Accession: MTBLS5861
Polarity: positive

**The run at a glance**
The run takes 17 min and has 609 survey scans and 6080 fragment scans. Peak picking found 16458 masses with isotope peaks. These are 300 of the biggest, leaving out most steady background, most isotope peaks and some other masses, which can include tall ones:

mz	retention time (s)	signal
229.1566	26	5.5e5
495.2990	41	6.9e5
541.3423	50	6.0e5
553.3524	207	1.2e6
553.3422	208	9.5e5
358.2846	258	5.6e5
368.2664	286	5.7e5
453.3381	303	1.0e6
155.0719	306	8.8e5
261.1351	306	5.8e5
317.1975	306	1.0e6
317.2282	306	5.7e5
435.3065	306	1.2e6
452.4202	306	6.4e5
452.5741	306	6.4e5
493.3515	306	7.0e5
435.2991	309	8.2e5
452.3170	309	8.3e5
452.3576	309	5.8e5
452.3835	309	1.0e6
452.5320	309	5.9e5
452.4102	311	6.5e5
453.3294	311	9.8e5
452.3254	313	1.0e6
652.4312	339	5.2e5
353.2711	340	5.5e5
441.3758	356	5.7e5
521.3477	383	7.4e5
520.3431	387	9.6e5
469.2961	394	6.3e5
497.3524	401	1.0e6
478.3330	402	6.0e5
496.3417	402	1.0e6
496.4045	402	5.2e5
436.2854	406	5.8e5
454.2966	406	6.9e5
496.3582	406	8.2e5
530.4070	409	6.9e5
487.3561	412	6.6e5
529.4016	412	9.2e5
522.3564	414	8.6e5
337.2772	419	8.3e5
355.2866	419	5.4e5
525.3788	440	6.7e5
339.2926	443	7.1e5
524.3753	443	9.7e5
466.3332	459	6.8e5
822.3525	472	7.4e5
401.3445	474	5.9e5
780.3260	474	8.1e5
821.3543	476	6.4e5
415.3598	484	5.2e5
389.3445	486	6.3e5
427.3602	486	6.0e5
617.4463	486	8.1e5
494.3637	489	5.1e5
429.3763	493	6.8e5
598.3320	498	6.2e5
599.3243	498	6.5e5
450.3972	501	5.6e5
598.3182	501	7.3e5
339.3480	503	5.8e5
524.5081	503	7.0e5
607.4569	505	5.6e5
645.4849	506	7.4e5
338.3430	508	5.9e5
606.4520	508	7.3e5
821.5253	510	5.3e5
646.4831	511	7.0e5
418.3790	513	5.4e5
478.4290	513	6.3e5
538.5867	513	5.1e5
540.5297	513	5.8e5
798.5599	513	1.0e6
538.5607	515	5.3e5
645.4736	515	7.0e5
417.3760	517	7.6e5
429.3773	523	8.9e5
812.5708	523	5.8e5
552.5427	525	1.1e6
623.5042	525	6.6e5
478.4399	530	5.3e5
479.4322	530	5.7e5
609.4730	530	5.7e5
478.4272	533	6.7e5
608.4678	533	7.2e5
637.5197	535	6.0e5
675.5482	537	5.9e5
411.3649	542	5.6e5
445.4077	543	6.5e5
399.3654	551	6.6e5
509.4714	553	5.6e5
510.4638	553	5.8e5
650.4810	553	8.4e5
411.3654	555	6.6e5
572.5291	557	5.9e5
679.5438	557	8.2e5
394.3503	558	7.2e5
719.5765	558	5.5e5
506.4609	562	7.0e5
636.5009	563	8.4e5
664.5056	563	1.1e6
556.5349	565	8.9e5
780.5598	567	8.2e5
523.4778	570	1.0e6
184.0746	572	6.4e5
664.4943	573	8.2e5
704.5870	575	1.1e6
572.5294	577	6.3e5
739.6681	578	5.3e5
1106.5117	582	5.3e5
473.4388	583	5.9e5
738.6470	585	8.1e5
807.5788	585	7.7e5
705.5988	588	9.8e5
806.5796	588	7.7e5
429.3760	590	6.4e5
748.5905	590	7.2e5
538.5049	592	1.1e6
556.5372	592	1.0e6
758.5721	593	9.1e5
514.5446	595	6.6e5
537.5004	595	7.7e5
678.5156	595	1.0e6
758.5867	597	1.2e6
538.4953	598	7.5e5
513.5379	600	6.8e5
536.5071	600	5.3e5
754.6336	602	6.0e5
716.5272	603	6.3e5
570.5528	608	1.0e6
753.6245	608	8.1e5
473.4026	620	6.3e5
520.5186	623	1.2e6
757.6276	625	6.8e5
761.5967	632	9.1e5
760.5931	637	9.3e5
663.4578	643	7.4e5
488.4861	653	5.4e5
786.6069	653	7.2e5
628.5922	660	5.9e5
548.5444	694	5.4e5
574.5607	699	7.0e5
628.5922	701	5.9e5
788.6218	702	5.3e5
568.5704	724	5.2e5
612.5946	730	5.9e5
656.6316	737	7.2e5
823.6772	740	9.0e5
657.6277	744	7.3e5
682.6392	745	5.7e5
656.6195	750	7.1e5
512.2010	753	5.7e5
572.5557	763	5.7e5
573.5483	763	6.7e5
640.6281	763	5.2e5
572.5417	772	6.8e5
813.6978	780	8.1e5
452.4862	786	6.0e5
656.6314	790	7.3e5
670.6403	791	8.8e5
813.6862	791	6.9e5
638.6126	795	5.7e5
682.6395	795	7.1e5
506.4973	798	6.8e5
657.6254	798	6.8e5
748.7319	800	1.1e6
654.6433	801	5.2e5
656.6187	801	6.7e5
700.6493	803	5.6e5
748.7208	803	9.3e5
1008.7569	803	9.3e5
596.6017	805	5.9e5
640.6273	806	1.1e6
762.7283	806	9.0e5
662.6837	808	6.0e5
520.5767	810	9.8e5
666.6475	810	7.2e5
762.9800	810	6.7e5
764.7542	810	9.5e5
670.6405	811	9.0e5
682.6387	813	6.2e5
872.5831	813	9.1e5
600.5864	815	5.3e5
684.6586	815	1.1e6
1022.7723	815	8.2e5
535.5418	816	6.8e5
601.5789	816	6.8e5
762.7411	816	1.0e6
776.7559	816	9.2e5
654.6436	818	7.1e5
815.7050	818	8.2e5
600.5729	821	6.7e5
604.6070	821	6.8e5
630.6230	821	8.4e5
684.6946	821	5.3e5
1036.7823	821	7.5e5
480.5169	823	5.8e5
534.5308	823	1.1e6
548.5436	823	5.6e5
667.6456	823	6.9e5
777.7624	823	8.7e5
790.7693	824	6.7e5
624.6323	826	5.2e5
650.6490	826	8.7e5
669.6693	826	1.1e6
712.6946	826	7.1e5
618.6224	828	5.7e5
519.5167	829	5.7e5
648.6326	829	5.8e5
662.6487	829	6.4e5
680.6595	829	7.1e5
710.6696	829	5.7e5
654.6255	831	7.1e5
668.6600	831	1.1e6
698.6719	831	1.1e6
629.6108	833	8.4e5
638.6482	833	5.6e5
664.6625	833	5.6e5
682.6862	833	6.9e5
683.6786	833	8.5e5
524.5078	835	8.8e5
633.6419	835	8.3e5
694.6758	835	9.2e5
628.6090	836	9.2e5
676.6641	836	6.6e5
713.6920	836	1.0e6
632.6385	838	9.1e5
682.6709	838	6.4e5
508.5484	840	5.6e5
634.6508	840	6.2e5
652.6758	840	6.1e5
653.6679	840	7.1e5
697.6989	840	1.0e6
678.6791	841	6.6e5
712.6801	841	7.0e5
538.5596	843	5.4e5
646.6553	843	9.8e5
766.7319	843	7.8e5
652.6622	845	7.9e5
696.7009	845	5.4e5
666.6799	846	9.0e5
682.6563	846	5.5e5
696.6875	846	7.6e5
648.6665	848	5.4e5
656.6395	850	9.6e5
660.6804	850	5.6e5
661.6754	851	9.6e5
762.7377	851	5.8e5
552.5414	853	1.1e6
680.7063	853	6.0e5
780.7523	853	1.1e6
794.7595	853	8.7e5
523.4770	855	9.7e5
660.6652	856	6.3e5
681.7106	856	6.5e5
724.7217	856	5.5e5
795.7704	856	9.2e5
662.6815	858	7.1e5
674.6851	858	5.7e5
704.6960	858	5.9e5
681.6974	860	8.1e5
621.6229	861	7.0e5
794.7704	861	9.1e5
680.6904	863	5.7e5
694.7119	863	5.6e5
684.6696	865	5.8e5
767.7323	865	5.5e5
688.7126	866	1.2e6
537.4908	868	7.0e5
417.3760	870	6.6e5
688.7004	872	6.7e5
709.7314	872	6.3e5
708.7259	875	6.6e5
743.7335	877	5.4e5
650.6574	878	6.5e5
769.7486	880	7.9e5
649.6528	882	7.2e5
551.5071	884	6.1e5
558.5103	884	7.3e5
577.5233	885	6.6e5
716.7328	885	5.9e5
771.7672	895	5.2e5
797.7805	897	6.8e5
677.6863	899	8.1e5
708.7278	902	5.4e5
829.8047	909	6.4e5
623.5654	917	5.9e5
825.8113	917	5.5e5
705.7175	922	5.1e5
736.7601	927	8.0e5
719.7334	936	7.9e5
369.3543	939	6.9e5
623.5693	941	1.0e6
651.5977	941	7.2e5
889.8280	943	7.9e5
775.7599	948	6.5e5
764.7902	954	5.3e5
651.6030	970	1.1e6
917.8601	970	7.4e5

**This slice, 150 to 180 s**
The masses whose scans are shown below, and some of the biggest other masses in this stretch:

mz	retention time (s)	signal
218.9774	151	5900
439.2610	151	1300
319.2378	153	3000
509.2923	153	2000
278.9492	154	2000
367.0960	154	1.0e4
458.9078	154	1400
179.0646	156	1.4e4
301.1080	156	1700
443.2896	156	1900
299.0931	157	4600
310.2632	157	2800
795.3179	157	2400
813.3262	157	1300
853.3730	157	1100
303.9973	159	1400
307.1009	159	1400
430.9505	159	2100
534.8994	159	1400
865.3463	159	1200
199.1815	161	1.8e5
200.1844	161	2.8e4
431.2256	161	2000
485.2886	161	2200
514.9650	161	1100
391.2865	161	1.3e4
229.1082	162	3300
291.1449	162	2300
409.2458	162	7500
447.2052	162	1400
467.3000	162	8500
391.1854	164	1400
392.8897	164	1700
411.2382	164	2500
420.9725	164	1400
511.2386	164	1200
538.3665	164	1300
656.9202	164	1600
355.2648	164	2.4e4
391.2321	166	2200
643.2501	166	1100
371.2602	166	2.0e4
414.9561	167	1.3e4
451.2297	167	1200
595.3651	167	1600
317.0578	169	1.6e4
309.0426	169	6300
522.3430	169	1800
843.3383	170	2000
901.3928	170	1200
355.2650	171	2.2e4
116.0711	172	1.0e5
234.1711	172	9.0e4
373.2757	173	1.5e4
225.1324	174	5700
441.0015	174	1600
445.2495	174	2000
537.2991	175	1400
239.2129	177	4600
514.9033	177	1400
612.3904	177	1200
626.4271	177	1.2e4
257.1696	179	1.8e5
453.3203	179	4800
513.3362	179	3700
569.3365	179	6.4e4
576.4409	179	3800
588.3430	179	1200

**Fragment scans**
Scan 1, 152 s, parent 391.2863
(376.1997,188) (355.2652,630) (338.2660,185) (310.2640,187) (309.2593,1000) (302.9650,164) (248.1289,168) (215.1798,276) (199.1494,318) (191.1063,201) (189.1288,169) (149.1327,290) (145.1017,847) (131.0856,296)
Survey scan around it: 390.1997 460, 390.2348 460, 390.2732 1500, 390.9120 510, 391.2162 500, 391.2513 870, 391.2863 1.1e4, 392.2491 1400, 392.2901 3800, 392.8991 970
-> [M+H]+ of C24H38O4; best candidate, uncertain: 12-Ketolithocholic acid, CC(CCC(=O)O)C1CCC2C3CCC4CC(O)CCC4(C)C3CC(=O)C12C. Estimated probability 0.63. Likely class: Steroids and steroid derivatives.
Peak formulas, by exact mass: m/z 131.0856 C10H11+ | m/z 145.1017 C11H13+ | m/z 149.1327 C11H17+ | m/z 189.1288 C13H17O+ | m/z 191.1063 C12H15O2+ | m/z 199.1494 C15H19+ | m/z 215.1798 C16H23+ | m/z 309.2593 C23H33+ | m/z 355.2652 C24H35O2+
Possible structures for C24H38O4 [M+H]+ (probability): 12-Ketolithocholic acid, CC(CCC(=O)O)C1CCC2C3CCC4CC(O)CCC4(C)C3CC(=O)C12C: 0.63 | 7beta-Hydroxy-12-oxo-5beta-cholan-24-oic Acid, CC(CCC(=O)O)C1CCC2C3C(O)CC4CCCCC4(C)C3CC(=O)C12C: 0.12 | 3a,7k-chenodeoxy-cholic-acid, CC(CCC(=O)O)C1CCC2C3C(=O)CC4CC(O)CCC4(C)C3CCC12C: 0.05 | other: 0.20

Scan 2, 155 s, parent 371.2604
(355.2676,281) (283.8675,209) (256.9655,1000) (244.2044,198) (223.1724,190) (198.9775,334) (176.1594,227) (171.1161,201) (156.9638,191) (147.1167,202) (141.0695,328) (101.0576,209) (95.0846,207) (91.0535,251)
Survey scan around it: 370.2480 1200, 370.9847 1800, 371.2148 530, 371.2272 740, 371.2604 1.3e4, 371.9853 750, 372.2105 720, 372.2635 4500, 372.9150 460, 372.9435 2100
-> Ion formula probably C24H35O3+. Some main peaks are unassigned, so the spectrum may be mixed.

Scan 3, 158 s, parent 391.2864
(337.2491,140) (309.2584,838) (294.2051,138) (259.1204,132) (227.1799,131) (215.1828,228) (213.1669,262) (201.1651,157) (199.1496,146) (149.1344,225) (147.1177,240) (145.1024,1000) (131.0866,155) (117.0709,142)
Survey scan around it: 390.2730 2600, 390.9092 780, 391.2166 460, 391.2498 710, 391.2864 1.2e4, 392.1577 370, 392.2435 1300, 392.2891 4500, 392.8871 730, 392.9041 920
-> The ion is C24H39O4+. Estimated probability 0.99. Likely class: Steroids and steroid derivatives.
Peak formulas, by exact mass: m/z 117.0709 C9H9+ | m/z 131.0866 C10H11+ | m/z 145.1024 C11H13+ | m/z 147.1177 C11H15+ | m/z 199.1496 C15H19+ | m/z 201.1651 C15H21+ | m/z 227.1799 C17H23+ | m/z 309.2584 C23H33+
Possible structures for C24H38O4 [M+H]+ (probability): 12-Ketolithocholic acid, CC(CCC(=O)O)C1CCC2C3CCC4CC(O)CCC4(C)C3CC(=O)C12C: 0.10 | Apocholic acid, CC(CCC(=O)O)C1CCC2=C3CCC4CC(O)CCC4(C)C3CC(O)C21C: 0.06 | 12alpha-hydroxy-3-oxo-5beta-cholan-24-oate, CC(CCC(=O)O)C1CCC2C3CCC4CC(=O)CCC4(C)C3CC(O)C12C: 0.03 | other: 0.81

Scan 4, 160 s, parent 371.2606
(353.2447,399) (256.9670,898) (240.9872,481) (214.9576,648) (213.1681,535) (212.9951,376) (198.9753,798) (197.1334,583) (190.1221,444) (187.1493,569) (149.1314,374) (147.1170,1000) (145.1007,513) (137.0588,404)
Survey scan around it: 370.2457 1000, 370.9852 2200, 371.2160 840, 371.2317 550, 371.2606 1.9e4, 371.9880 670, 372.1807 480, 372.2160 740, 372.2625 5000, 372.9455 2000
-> The ion is C24H35O3+. Some main peaks are unassigned, so the spectrum may be mixed.

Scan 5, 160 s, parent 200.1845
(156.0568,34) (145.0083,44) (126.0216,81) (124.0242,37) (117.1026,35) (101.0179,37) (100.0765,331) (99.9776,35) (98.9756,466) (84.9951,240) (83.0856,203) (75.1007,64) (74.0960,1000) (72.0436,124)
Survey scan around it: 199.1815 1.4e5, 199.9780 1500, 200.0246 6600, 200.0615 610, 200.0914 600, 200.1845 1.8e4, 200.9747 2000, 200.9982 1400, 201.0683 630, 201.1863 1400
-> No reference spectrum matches. Formula: undetermined.

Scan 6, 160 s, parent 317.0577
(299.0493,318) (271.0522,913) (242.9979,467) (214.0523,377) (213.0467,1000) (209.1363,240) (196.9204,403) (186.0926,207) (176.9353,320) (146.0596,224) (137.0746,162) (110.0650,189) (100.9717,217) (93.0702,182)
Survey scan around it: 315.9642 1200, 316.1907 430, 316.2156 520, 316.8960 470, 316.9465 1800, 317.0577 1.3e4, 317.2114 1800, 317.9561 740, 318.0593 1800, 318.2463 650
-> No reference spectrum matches. Formula: undetermined. Precursor loses CH2O2 to 271.0522. Fragments with one fitting formula: 93.0702 C7H9+.

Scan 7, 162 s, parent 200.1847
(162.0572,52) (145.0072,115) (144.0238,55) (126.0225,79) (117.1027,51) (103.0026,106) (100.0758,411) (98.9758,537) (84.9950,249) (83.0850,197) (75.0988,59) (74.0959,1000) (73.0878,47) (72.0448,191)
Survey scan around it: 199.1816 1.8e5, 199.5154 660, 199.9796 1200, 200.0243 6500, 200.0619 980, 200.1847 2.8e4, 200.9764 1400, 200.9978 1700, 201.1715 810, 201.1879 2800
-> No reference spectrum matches. Formula: undetermined.

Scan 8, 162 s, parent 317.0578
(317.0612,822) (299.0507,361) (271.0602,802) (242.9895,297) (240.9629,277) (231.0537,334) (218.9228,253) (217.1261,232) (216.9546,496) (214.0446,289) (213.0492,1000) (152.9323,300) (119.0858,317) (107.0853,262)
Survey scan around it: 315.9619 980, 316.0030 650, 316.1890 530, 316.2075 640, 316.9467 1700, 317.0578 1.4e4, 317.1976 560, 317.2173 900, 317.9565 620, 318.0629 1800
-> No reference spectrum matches. Formula: undetermined. Fragments with one fitting formula: 119.0858 C9H11+, 107.0853 C8H11+.

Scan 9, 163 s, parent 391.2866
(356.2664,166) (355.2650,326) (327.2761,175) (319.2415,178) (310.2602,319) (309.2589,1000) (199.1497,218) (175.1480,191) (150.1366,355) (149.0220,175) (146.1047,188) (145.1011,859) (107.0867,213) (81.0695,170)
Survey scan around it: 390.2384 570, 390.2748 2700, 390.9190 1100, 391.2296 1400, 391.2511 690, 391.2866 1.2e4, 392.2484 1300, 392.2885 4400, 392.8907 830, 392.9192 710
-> The ion is C24H39O4+. Estimated probability 0.99.
Peak formulas, by exact mass: m/z 81.0695 C6H9+ | m/z 107.0867 C8H11+ | m/z 145.1011 C11H13+ | m/z 175.1480 C13H19+ | m/z 199.1497 C15H19+ | m/z 309.2589 C23H33+ | m/z 319.2415 C24H31+ | m/z 355.2650 C24H35O2+
Possible structures for C24H38O4 [M+H]+ (probability): 12-Ketolithocholic acid, CC(CCC(=O)O)C1CCC2C3CCC4CC(O)CCC4(C)C3CC(=O)C12C: 0.26 | 3a,7k-chenodeoxy-cholic-acid, CC(CCC(=O)O)C1CCC2C3C(=O)CC4CC(O)CCC4(C)C3CCC12C: 0.05 | 3beta-Hydroxy-11-oxo-5beta-cholan-24-oic Acid, CC(CCC(=O)O)C1CCC2C3CCC4CC(O)CCC4(C)C3C(=O)CC12C: 0.05 | CC(CCC(=O)O)C1CCC2C3CC(=O)C4CC(O)CCC4(C)C3CCC12C: 0.03 | other: 0.61

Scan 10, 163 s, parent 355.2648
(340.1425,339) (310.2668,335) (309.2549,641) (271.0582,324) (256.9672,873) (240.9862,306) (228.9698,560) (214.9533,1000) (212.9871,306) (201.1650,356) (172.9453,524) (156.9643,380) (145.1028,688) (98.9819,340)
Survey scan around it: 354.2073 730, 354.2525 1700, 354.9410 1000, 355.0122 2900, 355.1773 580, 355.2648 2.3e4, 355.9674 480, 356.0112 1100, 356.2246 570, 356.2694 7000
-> Ion formula probably C24H35O2+. A better scan would help confirm this. Some main peaks are unassigned, so the spectrum may be mixed.

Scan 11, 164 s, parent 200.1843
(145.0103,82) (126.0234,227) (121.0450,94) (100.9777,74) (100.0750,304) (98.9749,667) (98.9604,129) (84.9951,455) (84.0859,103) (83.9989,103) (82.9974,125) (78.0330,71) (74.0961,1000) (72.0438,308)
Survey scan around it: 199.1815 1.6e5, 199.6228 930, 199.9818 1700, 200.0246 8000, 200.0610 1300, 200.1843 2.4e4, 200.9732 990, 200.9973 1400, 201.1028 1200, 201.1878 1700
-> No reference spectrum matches. Formula: undetermined.

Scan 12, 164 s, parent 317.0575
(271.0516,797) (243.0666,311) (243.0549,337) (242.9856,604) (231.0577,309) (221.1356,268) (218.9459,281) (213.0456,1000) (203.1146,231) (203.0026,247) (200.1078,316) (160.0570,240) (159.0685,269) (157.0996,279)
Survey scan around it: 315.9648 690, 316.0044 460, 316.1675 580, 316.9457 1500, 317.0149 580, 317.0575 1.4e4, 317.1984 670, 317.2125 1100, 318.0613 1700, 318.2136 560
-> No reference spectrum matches. Formula: undetermined. Precursor loses CH2O2 to 271.0516, C2H2O3 to 243.0549.

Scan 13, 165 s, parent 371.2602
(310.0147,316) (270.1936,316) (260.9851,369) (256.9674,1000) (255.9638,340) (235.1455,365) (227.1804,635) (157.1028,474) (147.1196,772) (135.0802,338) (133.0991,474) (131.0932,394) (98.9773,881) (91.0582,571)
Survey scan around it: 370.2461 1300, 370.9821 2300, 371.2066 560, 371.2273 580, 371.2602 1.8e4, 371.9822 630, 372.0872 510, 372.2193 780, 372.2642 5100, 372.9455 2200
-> Ion formula probably C24H35O3+. Some main peaks are unassigned, so the spectrum may be mixed.

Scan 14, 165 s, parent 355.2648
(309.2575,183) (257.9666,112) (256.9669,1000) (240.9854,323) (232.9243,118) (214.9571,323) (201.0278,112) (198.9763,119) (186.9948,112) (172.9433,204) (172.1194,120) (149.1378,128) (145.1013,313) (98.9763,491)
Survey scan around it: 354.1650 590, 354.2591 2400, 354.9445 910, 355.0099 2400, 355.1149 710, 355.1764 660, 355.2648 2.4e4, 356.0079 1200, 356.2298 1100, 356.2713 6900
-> Ion formula probably C24H35O2+. A better scan would help confirm this. Some main peaks are unassigned, so the spectrum may be mixed.

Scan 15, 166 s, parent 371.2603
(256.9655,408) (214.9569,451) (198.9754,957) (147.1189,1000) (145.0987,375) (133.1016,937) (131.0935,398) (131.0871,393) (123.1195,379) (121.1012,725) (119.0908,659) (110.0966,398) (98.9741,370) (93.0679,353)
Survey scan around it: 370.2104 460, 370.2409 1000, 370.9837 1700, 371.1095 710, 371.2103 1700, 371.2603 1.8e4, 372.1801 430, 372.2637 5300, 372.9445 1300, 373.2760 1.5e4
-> Ion formula probably C24H35O3+. Some main peaks are unassigned, so the spectrum may be mixed.

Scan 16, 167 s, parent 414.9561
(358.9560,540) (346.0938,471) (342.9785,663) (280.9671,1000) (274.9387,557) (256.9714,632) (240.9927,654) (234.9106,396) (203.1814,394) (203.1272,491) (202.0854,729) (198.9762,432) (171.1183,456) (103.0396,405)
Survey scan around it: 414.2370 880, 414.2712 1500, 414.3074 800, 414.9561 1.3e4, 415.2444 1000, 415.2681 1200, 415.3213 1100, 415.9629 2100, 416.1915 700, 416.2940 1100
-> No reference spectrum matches. Formula: undetermined. Fragments with one fitting formula: 171.1183 C13H15+, 103.0396 C4H7O3+.

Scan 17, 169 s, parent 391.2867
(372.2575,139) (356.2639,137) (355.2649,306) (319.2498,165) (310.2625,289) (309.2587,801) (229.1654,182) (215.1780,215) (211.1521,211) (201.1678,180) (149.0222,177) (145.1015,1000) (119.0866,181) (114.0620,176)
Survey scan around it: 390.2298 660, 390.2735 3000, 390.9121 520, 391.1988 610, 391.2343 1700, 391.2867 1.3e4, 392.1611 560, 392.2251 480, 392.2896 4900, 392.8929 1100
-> The ion is C24H39O4+.

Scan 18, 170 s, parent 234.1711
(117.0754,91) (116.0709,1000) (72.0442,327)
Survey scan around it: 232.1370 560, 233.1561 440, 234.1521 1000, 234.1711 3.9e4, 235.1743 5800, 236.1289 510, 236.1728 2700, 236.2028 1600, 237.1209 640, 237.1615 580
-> C11H24NO4+; most likely C11H23NO4 as [M+H]+. No structure assigned. Estimated probability 0.98.
Peak formulas, by exact mass: m/z 72.0442 C3H6NO+ | m/z 116.0709 C5H10NO2+
Possible structures for C11H23NO4 [M+H]+ (probability): CCCCOCCOCCOC(=O)N(C)C (in silico): 0.17 | other: 0.83

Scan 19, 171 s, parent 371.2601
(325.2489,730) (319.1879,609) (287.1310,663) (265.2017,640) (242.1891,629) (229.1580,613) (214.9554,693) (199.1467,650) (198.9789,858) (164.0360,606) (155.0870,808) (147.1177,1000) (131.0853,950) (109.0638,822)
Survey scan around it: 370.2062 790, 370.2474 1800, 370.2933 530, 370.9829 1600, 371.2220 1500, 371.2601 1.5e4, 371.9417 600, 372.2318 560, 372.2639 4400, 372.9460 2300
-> Ion formula probably C24H35O3+. Some main peaks are unassigned, so the spectrum may be mixed.

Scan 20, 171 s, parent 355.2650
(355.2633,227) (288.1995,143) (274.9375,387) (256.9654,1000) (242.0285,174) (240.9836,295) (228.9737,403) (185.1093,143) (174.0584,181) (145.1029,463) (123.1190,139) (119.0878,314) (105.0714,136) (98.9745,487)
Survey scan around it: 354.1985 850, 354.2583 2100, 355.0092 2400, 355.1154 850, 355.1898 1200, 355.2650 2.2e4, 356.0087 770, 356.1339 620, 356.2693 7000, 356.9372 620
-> Ion formula probably C24H35O2+. A better scan would help confirm this. Some main peaks are unassigned, so the spectrum may be mixed.

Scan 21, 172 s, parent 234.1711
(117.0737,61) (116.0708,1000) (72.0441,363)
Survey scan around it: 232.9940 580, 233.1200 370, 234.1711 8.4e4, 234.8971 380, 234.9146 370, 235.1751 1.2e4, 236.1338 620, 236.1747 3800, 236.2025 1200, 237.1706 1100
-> C11H24NO4+; most likely C11H23NO4 as [M+H]+. No structure assigned. Estimated probability 0.98.
Peak formulas, by exact mass: m/z 72.0441 C3H6NO+ | m/z 116.0708 C5H10NO2+
Possible structures for C11H23NO4 [M+H]+ (probability): CCCCOCCOCCOC(=O)N(C)C (in silico): 0.17 | other: 0.83

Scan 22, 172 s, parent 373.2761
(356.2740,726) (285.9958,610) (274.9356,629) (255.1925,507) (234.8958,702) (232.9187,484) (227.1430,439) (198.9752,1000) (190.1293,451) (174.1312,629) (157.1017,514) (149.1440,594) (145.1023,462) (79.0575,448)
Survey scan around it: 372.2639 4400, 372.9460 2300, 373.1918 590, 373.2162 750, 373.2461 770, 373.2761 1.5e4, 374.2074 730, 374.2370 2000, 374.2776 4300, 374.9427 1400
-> Ion formula probably C24H37O3+. Some main peaks are unassigned, so the spectrum may be mixed.

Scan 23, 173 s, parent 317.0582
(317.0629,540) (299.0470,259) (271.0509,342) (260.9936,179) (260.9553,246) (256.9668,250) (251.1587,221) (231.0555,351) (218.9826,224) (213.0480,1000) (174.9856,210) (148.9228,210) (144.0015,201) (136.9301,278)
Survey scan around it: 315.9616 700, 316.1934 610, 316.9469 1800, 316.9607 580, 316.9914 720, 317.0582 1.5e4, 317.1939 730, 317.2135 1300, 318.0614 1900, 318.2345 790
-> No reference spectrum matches. Formula: undetermined. Precursor loses H2O to 299.0470, CH2O2 to 271.0509, C4H8 to 260.9936, C3H2O3 to 231.0555.

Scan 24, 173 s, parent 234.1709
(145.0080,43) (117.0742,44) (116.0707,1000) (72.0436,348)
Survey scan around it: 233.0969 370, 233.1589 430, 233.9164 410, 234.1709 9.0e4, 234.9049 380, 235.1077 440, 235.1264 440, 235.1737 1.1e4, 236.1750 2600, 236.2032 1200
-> C11H24NO4+; most likely C11H23NO4 as [M+H]+. No structure assigned. Estimated probability 0.98.
Peak formulas, by exact mass: m/z 72.0436 C3H6NO+ | m/z 116.0707 C5H10NO2+
Possible structures for C11H23NO4 [M+H]+ (probability): CCCCOCCOCCOC(=O)N(C)C (in silico): 0.17 | other: 0.83

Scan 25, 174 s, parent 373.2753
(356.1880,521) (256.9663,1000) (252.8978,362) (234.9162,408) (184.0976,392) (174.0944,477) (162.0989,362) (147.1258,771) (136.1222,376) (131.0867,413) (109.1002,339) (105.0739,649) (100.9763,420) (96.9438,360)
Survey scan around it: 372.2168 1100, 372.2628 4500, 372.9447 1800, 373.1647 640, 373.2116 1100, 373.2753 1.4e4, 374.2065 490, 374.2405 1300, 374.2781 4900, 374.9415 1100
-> Ion formula probably C24H37O3+. Some main peaks are unassigned, so the spectrum may be mixed.

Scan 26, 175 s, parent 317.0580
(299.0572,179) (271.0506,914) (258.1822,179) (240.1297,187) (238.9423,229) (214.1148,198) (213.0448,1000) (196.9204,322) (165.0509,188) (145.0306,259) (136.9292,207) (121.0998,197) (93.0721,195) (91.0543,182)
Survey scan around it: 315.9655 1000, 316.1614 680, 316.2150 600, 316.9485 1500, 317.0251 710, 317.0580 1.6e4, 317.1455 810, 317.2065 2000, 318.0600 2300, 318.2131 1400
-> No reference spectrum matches. Formula: undetermined. Precursor loses CH2O2 to 271.0506. Fragments with one fitting formula: 91.0543 C7H7+. Commonly read as 91.0543 (benzyl or tropylium), though other structures fit.

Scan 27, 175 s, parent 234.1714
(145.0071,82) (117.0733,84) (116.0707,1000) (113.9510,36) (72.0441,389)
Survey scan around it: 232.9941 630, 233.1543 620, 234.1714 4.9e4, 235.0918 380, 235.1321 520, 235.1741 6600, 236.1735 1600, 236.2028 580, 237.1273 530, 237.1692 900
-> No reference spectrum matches. Ranked ion formulas (unconfirmed): C11H24NO4+ 0.47. Fragments with one fitting formula: 116.0707 C5H10NO2+, 72.0441 C3H6NO+.

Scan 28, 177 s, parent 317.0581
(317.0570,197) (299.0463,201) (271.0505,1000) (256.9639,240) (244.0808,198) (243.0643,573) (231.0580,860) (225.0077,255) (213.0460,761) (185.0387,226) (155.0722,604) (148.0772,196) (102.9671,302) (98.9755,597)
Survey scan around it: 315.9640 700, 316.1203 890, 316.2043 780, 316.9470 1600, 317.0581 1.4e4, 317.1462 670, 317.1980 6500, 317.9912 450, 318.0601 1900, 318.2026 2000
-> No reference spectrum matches. Formula: undetermined. Precursor loses H2O to 299.0463, CH2O2 to 271.0505, C3H2O3 to 231.0580.

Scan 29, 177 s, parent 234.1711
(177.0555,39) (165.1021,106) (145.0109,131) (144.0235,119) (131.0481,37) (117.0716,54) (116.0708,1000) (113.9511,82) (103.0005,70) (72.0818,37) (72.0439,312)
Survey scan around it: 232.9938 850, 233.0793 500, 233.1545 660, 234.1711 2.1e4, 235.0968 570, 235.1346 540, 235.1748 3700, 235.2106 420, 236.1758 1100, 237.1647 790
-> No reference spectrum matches. Ranked ion formulas (unconfirmed): C11H24NO4+ 0.33. Fragments with one fitting formula: 116.0708 C5H10NO2+, 72.0439 C3H6NO+.

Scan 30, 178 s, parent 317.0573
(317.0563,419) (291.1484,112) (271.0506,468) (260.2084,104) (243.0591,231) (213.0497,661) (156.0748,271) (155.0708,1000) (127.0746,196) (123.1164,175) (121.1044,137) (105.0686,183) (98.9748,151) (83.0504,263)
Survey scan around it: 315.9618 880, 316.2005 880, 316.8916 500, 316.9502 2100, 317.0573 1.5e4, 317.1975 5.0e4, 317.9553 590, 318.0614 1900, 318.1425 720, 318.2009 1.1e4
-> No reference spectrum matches. Formula: undetermined. Precursor loses CH2O2 to 271.0506. Fragments with one fitting formula: 83.0504 C5H7O+. The spectrum may be mixed.

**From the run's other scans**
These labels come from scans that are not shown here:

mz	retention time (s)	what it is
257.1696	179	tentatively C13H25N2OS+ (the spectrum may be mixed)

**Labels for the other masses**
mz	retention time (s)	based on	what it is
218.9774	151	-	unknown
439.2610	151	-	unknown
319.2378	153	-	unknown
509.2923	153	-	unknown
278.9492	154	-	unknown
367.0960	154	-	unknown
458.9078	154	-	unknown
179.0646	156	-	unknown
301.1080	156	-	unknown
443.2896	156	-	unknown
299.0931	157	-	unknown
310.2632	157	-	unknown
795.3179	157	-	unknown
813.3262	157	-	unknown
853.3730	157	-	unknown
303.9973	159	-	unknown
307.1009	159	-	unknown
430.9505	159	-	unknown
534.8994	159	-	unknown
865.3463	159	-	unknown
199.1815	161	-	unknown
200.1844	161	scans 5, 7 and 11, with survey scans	probably an isotope peak of 199.1815
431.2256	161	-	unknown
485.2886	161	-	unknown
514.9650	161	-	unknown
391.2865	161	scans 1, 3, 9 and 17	tentatively 12-Ketolithocholic acid, C24H38O4 [M+H]+
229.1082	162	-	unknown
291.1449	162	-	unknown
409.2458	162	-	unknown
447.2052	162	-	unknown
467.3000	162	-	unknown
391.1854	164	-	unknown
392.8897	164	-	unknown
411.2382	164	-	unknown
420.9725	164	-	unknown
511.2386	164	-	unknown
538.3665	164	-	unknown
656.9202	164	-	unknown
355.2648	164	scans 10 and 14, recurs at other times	tentatively C24H35O2+ (the spectrum may be mixed) (perhaps background, or a peak's tail)
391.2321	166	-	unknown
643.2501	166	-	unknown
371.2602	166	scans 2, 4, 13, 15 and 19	tentatively C24H35O3+ (the spectrum may be mixed)
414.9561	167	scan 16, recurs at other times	unknown (perhaps background, or a peak's tail)
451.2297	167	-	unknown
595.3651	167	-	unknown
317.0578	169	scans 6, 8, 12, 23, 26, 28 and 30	unknown
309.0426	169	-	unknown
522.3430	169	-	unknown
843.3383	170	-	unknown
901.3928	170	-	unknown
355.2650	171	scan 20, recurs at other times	tentatively C24H35O2+ (the spectrum may be mixed) (perhaps background, or a peak's tail)
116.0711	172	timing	probably an in-source fragment of the molecule that gives 234.1711 (C11H23NO4)
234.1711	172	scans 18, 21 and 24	probably C11H23NO4 [M+H]+
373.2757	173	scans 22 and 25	tentatively C24H37O3+ (the spectrum may be mixed)
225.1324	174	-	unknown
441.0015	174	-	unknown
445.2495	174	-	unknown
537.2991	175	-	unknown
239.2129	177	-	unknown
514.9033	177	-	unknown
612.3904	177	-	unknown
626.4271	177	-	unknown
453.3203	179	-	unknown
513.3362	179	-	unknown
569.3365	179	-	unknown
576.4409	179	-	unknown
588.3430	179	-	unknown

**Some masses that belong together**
- At 172 s, 2 masses probably come from one molecule, C11H23NO4: 234.1711 [M+H]+ and 116.0711 fragment.